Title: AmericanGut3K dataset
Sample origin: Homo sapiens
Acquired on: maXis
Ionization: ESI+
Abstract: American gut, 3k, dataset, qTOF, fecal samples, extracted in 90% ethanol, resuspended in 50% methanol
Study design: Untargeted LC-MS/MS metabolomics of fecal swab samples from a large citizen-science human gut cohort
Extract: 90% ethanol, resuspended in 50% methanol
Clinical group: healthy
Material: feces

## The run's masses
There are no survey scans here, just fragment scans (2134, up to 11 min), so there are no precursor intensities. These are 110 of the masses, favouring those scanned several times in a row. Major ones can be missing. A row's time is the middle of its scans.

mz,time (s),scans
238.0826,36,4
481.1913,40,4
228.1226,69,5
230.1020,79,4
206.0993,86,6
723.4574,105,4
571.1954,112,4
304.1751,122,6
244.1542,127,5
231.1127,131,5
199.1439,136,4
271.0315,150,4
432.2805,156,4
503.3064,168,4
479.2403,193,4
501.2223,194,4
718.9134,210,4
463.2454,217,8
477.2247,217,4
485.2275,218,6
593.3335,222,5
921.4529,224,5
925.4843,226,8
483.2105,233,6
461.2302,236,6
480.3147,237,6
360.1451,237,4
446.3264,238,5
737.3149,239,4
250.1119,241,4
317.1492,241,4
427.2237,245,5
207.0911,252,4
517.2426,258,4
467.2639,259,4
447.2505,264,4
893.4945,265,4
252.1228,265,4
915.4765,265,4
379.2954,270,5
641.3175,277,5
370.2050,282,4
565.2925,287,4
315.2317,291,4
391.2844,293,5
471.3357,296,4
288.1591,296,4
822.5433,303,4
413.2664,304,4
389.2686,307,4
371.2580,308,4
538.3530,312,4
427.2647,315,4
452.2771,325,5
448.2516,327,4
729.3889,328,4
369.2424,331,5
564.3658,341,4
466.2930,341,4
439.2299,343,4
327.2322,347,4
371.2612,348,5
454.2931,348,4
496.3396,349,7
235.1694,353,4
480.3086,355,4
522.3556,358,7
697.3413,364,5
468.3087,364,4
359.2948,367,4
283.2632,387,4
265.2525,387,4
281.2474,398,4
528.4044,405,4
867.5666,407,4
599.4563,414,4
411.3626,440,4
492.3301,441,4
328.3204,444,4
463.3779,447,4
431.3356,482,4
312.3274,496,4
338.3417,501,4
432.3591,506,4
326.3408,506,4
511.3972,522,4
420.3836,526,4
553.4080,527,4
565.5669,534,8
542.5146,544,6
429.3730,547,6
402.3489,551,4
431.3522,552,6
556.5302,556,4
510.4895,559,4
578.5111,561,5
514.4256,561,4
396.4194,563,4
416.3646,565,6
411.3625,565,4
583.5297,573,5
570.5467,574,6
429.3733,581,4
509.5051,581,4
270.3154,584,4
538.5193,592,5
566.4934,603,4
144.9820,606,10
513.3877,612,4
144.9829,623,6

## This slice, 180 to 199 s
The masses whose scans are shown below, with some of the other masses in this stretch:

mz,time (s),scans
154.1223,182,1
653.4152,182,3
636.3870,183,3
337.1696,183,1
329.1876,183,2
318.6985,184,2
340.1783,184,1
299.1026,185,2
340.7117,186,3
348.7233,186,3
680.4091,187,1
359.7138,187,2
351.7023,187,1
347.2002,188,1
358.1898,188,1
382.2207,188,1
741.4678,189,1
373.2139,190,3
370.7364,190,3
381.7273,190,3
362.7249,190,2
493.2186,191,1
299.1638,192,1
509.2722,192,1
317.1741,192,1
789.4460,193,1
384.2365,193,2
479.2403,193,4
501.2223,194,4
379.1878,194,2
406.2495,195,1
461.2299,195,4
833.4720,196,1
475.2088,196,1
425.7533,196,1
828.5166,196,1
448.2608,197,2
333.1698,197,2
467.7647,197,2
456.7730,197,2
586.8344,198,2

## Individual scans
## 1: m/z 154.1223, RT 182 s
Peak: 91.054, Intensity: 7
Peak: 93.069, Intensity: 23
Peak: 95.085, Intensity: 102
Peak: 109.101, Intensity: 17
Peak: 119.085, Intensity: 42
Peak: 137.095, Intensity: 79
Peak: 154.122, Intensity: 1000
Composition C9H16NO+; not identified further. (p = 1.00).
Peak formulas, by exact mass: 154.122 = precursor; 137.095 = C9H13O+ loss of NH3; 119.085 = C9H11+ loss of H2O + NH3; 109.101 = C8H13+ loss of CH3NO; 95.085 = C7H11+ loss of C2H5NO; 93.069 = C7H9+ loss of C2H7NO; 91.054 = C7H7+

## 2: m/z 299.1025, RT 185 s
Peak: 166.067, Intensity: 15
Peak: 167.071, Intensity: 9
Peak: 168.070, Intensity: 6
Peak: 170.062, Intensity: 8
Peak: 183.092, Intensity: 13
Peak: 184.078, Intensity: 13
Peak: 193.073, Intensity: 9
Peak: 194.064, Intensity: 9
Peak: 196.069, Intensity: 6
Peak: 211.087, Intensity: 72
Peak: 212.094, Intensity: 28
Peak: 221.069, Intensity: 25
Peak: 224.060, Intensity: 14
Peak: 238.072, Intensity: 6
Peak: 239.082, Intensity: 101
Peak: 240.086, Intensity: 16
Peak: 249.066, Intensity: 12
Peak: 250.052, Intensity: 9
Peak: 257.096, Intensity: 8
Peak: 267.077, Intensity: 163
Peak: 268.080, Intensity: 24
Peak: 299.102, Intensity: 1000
Ion formula probably C16H15N2O4+. This scan alone may not settle the call. (p = 0.81).
Ranked candidates for C16H14N2O4 [M+H]+: COc1ccc(C2(c3ccccc3)NC(=O)NC2=O)cc1O 0.10; COc1ccc(C2(c3ccc(O)cc3)NC(=O)NC2=O)cc1 0.09; COc1cc(C2(c3ccccc3)NC(=O)NC2=O)ccc1O 0.08; Cc1cc(C2(c3ccc(O)cc3)NC(=O)NC2=O)ccc1O 0.03; none of these 0.70
Peak formulas, by exact mass: 299.102 = precursor; 267.077 = C15H11N2O3+ loss of CH4O; 249.066 = C15H9N2O2+; 221.069 = C14H9N2O+ loss of C2H6O3; 183.092 = C12H11N2+

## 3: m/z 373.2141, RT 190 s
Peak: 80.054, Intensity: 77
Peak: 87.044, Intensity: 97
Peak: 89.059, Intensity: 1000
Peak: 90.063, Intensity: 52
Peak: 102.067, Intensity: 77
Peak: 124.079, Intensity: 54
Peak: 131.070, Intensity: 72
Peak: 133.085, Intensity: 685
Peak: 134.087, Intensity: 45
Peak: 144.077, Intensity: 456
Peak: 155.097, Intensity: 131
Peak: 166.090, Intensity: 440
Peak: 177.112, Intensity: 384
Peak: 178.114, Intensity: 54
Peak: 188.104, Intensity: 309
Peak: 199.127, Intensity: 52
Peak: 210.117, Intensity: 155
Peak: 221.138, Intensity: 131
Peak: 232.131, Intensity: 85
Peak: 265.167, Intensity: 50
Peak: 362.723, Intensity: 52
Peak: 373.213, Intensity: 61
Reads as magnesium adduct ion (MgC11H33N4O8+). (p = 0.58)

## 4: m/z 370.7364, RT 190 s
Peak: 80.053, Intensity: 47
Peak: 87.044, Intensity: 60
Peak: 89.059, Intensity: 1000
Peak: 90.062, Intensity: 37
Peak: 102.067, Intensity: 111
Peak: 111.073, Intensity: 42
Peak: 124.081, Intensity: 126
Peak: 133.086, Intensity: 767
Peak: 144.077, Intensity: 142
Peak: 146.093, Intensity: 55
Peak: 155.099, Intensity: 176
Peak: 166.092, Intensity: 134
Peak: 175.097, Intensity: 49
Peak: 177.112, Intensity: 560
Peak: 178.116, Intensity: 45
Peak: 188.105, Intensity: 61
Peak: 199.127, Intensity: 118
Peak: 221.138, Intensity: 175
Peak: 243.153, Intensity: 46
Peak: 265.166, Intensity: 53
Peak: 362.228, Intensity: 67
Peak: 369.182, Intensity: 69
Fragments with one fitting formula: 133.086 C6H13O3+, 89.059 C4H9O2+, 87.044 C4H7O2+. Possible markers: 133.086 (polyethylene glycol unit), 89.059 (polyethylene glycol unit).

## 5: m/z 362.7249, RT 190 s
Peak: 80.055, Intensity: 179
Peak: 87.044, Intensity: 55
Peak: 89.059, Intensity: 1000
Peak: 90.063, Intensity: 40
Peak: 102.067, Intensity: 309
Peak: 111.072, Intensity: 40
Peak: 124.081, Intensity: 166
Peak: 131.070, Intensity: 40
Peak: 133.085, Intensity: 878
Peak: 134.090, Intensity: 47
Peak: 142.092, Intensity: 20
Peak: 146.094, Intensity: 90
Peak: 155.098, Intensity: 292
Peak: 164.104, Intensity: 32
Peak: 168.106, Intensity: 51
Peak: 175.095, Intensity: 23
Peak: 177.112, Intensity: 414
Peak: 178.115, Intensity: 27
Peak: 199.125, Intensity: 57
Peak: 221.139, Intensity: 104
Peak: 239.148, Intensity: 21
Fragments with one fitting formula: 89.059 C4H9O2+, 87.044 C4H7O2+. Possible markers: 89.059 (polyethylene glycol unit).

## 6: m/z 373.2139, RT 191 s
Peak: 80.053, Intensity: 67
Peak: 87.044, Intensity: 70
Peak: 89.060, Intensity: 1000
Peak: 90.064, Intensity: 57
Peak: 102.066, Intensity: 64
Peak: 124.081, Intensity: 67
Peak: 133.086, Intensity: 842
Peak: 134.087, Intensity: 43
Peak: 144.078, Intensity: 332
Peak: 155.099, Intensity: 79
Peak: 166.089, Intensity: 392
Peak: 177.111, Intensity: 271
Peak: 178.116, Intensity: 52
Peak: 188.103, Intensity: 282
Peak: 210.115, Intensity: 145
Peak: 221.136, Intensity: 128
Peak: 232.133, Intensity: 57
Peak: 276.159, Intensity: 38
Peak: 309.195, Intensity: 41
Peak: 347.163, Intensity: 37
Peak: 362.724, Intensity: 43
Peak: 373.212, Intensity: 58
Reads as magnesium adduct ion (MgC11H33N4O8+). (p = 0.58)

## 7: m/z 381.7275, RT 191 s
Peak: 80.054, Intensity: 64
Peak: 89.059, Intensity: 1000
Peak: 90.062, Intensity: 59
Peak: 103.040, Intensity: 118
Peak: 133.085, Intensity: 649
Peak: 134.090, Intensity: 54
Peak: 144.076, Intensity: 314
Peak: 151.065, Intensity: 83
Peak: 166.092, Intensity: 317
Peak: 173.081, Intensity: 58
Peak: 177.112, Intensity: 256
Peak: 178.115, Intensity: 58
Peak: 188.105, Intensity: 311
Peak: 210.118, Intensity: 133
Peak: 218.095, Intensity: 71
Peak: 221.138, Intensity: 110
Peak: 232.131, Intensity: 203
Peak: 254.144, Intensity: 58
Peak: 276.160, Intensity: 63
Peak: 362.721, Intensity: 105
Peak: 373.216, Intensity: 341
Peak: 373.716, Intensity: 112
Fragments with one fitting formula: 144.076 C5H10N3O2+, 89.059 C4H9O2+. Possible markers: 89.059 (polyethylene glycol unit).

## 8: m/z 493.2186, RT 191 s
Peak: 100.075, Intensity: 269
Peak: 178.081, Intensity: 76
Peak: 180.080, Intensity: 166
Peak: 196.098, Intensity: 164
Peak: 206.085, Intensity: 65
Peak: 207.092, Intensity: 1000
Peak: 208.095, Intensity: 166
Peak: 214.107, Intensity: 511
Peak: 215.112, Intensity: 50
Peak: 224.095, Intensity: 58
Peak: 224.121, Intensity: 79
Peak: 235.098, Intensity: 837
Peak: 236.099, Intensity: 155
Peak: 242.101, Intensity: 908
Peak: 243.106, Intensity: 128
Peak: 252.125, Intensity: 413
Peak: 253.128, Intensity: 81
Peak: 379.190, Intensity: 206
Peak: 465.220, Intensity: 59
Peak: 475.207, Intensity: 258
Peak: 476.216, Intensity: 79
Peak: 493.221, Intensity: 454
C25H29N6O5+; most likely C25H28N6O5 as [M+H]+. No structure assigned. (p = 0.92).
Peak formulas, by exact mass: 493.221 = precursor; 475.207 = C25H27N6O4+ loss of H2O; 242.101 = C11H16NO5+; 235.098 = C14H11N4+; 207.092 = C14H11N2+; 196.098 = C13H12N2+•; 180.080 = C13H10N+; 178.081 = C5H12N3O4+; 100.075 = C5H10NO+

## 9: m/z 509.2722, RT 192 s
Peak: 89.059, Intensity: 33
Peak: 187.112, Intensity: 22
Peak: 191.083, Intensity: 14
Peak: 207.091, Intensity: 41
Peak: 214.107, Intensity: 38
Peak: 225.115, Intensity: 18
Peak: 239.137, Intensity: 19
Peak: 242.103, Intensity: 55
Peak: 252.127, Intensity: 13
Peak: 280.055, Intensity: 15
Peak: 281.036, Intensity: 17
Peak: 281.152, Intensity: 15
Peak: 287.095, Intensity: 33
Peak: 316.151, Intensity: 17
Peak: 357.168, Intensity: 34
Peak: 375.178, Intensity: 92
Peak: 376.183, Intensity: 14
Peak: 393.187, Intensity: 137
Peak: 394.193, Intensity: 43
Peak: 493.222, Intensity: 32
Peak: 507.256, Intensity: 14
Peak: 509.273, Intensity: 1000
Fragments with one fitting formula: 89.059 C4H9O2+. Possible markers: 89.059 (polyethylene glycol unit).

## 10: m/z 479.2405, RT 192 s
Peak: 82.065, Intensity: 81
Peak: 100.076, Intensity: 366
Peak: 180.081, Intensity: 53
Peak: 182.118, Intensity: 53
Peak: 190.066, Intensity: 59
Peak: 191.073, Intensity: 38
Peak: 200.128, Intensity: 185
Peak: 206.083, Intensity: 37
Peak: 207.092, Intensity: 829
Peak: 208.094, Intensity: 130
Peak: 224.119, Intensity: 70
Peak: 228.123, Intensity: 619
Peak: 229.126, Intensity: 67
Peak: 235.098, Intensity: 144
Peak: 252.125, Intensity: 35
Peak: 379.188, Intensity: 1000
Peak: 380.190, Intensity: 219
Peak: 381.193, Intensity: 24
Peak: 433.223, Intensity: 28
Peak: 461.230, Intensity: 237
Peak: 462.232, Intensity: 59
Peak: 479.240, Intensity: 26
C25H31N6O4+; most likely C25H30N6O4 as [M+H]+. No structure assigned. (p = 0.95).
Peak formulas, by exact mass: 479.240 = precursor; 461.230 = C25H29N6O3+ loss of H2O; 235.098 = C14H11N4+; 207.092 = C14H11N2+; 200.128 = C10H18NO3+; 190.066 = C14H8N+; 182.118 = C10H16NO2+; 100.076 = C5H10NO+; 82.065 = C5H8N+

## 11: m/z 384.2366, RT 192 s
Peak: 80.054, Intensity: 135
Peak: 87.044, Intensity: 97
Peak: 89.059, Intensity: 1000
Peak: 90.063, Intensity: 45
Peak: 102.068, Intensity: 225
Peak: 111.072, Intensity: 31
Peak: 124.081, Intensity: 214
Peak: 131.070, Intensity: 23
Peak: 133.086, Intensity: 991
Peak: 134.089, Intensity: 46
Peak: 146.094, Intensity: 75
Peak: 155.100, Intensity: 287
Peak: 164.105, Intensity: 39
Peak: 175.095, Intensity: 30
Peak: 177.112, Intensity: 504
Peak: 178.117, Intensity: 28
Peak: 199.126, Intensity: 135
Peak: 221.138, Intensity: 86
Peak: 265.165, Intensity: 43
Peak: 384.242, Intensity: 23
Ion formula probably C20H34NO6+. This scan alone may not settle the call. (p = 0.79).
Peak formulas, by exact mass: 384.242 = precursor; 265.165 = C12H25O6+; 221.138 = C10H21O5+; 177.112 = C8H17O4+; 133.086 = C6H13O3+; 89.059 = C4H9O2+; 87.044 = C4H7O2+

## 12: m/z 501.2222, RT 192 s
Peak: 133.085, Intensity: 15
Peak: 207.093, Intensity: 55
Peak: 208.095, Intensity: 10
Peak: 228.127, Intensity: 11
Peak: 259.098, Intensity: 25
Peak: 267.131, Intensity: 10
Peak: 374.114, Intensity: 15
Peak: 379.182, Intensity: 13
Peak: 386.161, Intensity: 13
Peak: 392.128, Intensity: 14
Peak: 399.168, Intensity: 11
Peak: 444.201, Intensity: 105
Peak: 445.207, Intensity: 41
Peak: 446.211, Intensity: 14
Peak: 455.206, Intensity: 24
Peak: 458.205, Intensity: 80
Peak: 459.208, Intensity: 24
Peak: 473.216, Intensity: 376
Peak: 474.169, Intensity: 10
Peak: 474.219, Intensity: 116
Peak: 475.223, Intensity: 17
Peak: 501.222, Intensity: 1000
Appears at about the same time as scan 10, and together they fit one molecule, C25H30N6O4, as [M+H]+ there and [M+Na]+ here. That would make the ion C25H30N6NaO4+.

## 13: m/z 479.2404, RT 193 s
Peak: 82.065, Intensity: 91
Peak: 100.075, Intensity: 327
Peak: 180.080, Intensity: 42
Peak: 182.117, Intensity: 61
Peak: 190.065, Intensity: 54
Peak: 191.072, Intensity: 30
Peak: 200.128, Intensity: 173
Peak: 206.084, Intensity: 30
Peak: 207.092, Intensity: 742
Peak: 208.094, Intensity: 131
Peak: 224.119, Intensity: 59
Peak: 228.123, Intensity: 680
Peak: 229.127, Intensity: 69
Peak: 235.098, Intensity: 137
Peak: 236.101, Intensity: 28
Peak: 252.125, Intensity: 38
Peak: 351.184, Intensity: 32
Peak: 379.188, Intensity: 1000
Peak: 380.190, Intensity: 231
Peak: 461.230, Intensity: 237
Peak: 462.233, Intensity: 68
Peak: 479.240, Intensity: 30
C25H31N6O4+; most likely C25H30N6O4 as [M+H]+. No structure assigned. (p = 0.95).
Peak formulas, by exact mass: 479.240 = precursor; 461.230 = C25H29N6O3+ loss of H2O; 379.188 = C20H23N6O2+; 235.098 = C14H11N4+; 224.119 = C14H14N3+; 207.092 = C14H11N2+; 200.128 = C10H18NO3+; 190.065 = C14H8N+; 182.117 = C10H16NO2+; 180.080 = C13H10N+; 100.075 = C5H10NO+; 82.065 = C5H8N+

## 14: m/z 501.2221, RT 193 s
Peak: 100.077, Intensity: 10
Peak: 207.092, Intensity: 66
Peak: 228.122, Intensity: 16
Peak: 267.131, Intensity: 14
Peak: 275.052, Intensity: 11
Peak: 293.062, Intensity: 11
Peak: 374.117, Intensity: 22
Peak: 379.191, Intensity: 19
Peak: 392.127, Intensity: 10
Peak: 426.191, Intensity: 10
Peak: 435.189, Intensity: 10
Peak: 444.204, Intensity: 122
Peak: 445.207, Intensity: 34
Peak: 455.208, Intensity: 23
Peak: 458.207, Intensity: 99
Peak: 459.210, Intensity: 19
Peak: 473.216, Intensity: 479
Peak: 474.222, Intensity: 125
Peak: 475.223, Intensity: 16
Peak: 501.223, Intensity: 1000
Comes out with scan 10, and together they fit one molecule, C25H30N6O4, as [M+H]+ there and [M+Na]+ here. That would make the ion C25H30N6NaO4+.

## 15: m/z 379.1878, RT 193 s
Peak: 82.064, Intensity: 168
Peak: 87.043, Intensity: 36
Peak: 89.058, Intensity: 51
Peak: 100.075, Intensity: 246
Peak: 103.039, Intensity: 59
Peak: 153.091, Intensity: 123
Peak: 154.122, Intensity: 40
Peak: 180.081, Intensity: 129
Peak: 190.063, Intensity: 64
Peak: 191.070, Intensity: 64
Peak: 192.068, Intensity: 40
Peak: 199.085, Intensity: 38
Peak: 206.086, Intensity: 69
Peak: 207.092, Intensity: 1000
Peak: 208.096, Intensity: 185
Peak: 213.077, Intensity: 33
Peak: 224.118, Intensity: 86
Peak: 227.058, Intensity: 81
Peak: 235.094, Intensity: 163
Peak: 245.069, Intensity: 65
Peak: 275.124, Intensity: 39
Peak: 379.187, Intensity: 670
Ion formula probably C20H23N6O2+. (p = 0.59).
Ranked candidates for C20H22N6O2 [M+H]+: CCCC(=O)N(CC(N)=O)Cc1ccc(-c2ccccc2-c2nn[nH]n2)cc1 0.31; CCCC(=O)C(NCc1ccc(-c2ccccc2-c2nn[nH]n2)cc1)C(N)=O 0.06; none of these 0.63
Peak formulas, by exact mass: 379.187 = precursor; 235.094 = C9H11N6O2+; 224.118 = C14H14N3+; 207.092 = C14H11N2+; 180.081 = C13H10N+; 153.091 = C9H13O2+; 100.075 = C5H10NO+; 82.064 = C5H8N+

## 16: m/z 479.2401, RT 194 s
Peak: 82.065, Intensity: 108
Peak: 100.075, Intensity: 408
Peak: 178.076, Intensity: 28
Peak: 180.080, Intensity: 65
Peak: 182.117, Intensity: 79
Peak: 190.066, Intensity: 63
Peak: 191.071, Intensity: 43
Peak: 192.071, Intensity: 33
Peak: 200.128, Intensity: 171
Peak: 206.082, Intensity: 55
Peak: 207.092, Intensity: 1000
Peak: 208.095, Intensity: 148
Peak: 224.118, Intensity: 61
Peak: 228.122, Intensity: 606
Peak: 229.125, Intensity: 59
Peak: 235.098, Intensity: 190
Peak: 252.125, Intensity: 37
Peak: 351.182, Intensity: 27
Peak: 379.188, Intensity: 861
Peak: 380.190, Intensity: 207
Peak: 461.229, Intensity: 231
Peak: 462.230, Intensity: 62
C25H31N6O4+; most likely C25H30N6O4 as [M+H]+. No structure assigned. (p = 0.96).
Peak formulas, by exact mass: 461.229 = C25H29N6O3+ loss of H2O; 379.188 = C20H23N6O2+; 235.098 = C14H11N4+; 228.122 = C11H18NO4+; 224.118 = C14H14N3+; 207.092 = C14H11N2+; 200.128 = C10H18NO3+; 190.066 = C14H8N+; 182.117 = C10H16NO2+; 180.080 = C13H10N+; 100.075 = C5H10NO+; 82.065 = C5H8N+

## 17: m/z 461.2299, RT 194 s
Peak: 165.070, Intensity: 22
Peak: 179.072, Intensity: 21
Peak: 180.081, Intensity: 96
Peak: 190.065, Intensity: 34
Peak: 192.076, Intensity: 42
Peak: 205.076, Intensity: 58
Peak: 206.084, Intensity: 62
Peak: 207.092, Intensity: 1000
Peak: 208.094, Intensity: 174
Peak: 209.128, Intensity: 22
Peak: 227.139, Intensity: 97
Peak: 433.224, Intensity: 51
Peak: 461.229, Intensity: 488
Appears at about the same time as scan 10, and the two masses fit one molecule, C25H30N6O4, as [M+H]+ there and [M+H-H2O]+ here. The ion is then C25H29N6O3+.
Peak formulas, by exact mass: 461.229 = precursor; 227.139 = C11H19N2O3+; 207.092 = C14H11N2+; 205.076 = C14H9N2+; 192.076 = C9H10N3O2+; 190.065 = C14H8N+; 180.081 = C13H10N+; 165.070 = C13H9+

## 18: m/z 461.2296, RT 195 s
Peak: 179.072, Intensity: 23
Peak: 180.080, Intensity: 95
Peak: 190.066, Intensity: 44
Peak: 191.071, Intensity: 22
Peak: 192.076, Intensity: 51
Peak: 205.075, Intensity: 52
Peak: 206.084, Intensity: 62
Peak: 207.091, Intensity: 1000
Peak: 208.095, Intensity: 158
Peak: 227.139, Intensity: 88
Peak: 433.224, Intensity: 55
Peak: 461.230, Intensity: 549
Elutes with scan 10, and the two masses fit one molecule, C25H30N6O4, as [M+H]+ there and [M+H-H2O]+ here. That would make the ion C25H29N6O3+.
Peak formulas, by exact mass: 461.230 = precursor; 227.139 = C11H19N2O3+; 207.091 = C14H11N2+; 205.075 = C14H9N2+; 192.076 = C9H10N3O2+; 190.066 = C14H8N+; 180.080 = C13H10N+

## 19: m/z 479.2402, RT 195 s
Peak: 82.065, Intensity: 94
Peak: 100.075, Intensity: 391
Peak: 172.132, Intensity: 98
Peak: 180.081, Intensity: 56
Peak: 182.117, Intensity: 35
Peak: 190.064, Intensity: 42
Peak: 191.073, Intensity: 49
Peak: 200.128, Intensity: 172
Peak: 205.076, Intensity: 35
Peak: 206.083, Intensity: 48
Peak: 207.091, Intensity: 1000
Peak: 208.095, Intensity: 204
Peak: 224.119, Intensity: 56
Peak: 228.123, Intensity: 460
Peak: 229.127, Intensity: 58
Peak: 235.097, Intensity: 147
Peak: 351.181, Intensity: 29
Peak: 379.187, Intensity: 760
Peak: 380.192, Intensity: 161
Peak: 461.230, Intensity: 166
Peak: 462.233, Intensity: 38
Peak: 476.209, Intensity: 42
C25H31N6O4+; most likely C25H30N6O4 as [M+H]+. No structure assigned. (p = 0.95).
Peak formulas, by exact mass: 461.230 = C25H29N6O3+ loss of H2O; 379.187 = C20H23N6O2+; 235.097 = C14H11N4+; 207.091 = C14H11N2+; 200.128 = C10H18NO3+; 180.081 = C13H10N+; 172.132 = C9H18NO2+; 100.075 = C5H10NO+; 82.065 = C5H8N+

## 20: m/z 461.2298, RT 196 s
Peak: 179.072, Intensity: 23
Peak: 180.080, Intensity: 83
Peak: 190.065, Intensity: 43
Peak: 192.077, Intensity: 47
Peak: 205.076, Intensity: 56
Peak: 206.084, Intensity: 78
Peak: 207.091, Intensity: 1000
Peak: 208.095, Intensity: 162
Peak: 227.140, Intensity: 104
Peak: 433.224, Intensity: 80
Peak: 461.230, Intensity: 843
Comes out with scan 10, and together they fit one molecule, C25H30N6O4, as [M+H]+ there and [M+H-H2O]+ here. The ion is then C25H29N6O3+.
Peak formulas, by exact mass: 461.230 = precursor; 227.140 = C11H19N2O3+; 207.091 = C14H11N2+; 205.076 = C14H9N2+; 192.077 = C9H10N3O2+; 190.065 = C14H8N+; 180.080 = C13H10N+

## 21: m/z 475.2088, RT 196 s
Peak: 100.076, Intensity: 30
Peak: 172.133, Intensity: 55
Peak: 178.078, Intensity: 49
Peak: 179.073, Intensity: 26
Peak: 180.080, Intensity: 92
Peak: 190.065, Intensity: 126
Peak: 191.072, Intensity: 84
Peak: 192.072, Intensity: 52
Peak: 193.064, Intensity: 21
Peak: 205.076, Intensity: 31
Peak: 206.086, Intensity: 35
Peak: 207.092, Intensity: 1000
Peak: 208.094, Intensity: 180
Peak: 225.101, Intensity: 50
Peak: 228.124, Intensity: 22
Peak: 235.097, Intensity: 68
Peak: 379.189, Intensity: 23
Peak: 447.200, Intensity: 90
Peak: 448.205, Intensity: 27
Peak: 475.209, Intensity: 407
Elutes with scan 8, and together they fit one molecule, C25H28N6O5, as [M+H]+ there and [M+H-H2O]+ here. Without that clue: [M+H]+ of C25H26N6O4; a weak lead is O=C(O)CCCC1=NC2(CCC(O)C2)C(=O)N1Cc1ccc(-c2ccccc2-c2nn[nH]n2)cc1 or something close to it. (p = 0.51).
Ranked candidates for C25H26N6O4 [M+H]+: O=C(O)CCCC1=NC2(CCC(O)C2)C(=O)N1Cc1ccc(-c2ccccc2-c2nn[nH]n2)cc1 0.27; none of these 0.73
Peak formulas, by exact mass: 475.209 = precursor; 225.101 = C14H13N2O+; 207.092 = C14H11N2+; 190.065 = C14H8N+; 180.080 = C13H10N+; 172.133 = C9H18NO2+

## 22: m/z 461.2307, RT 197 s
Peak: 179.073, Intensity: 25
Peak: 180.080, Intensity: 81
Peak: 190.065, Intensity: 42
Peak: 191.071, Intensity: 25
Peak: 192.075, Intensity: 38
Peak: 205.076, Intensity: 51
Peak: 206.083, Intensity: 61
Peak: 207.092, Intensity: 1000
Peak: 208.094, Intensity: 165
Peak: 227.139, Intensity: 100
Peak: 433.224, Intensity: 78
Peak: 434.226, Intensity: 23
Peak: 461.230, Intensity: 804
Appears at about the same time as scan 10, and together they fit one molecule, C25H30N6O4, as [M+H]+ there and [M+H-H2O]+ here. The ion is then C25H29N6O3+.
Peak formulas, by exact mass: 461.230 = precursor; 227.139 = C11H19N2O3+; 207.092 = C14H11N2+; 205.076 = C14H9N2+; 190.065 = C14H8N+; 180.080 = C13H10N+

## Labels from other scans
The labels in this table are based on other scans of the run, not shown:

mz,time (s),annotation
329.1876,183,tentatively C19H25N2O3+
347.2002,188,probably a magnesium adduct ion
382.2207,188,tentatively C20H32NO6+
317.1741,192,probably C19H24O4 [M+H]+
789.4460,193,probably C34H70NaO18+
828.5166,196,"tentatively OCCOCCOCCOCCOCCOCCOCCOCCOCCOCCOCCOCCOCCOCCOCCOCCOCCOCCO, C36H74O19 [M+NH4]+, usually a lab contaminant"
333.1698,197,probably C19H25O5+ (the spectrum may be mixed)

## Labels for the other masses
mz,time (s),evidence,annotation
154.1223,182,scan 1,C9H16NO+
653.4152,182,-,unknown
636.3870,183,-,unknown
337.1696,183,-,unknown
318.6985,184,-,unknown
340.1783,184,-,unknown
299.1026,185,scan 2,tentatively C16H15N2O4+
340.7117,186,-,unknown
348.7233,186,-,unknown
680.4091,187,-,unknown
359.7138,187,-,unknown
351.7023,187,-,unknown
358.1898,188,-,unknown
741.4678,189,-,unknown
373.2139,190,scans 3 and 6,probably a magnesium adduct ion
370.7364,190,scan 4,unknown
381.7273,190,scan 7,unknown
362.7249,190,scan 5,unknown
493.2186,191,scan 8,probably C25H28N6O5 [M+H]+
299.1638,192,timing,probably [M+H-H2O]+ of the molecule that gives 317.1741 (C19H24O4)
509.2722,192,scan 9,unknown
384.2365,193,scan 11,tentatively C20H34NO6+
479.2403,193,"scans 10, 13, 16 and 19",probably C25H30N6O4 [M+H]+
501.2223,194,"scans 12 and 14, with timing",probably [M+Na]+ of the molecule that gives 479.2403 (C25H30N6O4)
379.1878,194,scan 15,tentatively C20H23N6O2+
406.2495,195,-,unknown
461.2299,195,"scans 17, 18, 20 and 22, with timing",probably [M+H-H2O]+ of the molecule that gives 479.2403 (C25H30N6O4)
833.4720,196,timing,"probably [M+Na]+ of the molecule that gives 828.5166 (C36H74O19), usually a lab contaminant"
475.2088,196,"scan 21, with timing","tentatively O=C(O)CCCC1=NC2(CCC(O)C2)C(=O)N1Cc1ccc(-c2ccccc2-c2nn[nH]n2)cc1 or an isomer, C25H26N6O4 [M+H]+, though it may just be [M+H-H2O]+ of the molecule that gives 493.2186 (C25H28N6O5)"
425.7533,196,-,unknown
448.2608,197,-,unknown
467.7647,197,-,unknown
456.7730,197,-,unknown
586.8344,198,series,"probably an ethoxylated polymer, in a series 44.026 Da apart in neutral mass"

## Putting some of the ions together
- At 192 s, 2 masses probably come from one molecule, C19H24O4: 317.1741 [M+H]+ and 299.1638 [M+H-H2O]+.
- At 193 s, 3 masses probably come from one molecule, C25H30N6O4: 479.2403 [M+H]+, 501.2223 [M+Na]+ and 461.2299 [M+H-H2O]+.
- At 196 s, 2 masses probably come from one molecule, tentatively OCCOCCOCCOCCOCCOCCOCCOCCOCCOCCOCCOCCOCCOCCOCCOCCOCCOCCO (C36H74O19), usually a lab contaminant: 828.5166 [M+NH4]+ and 833.4720 [M+Na]+.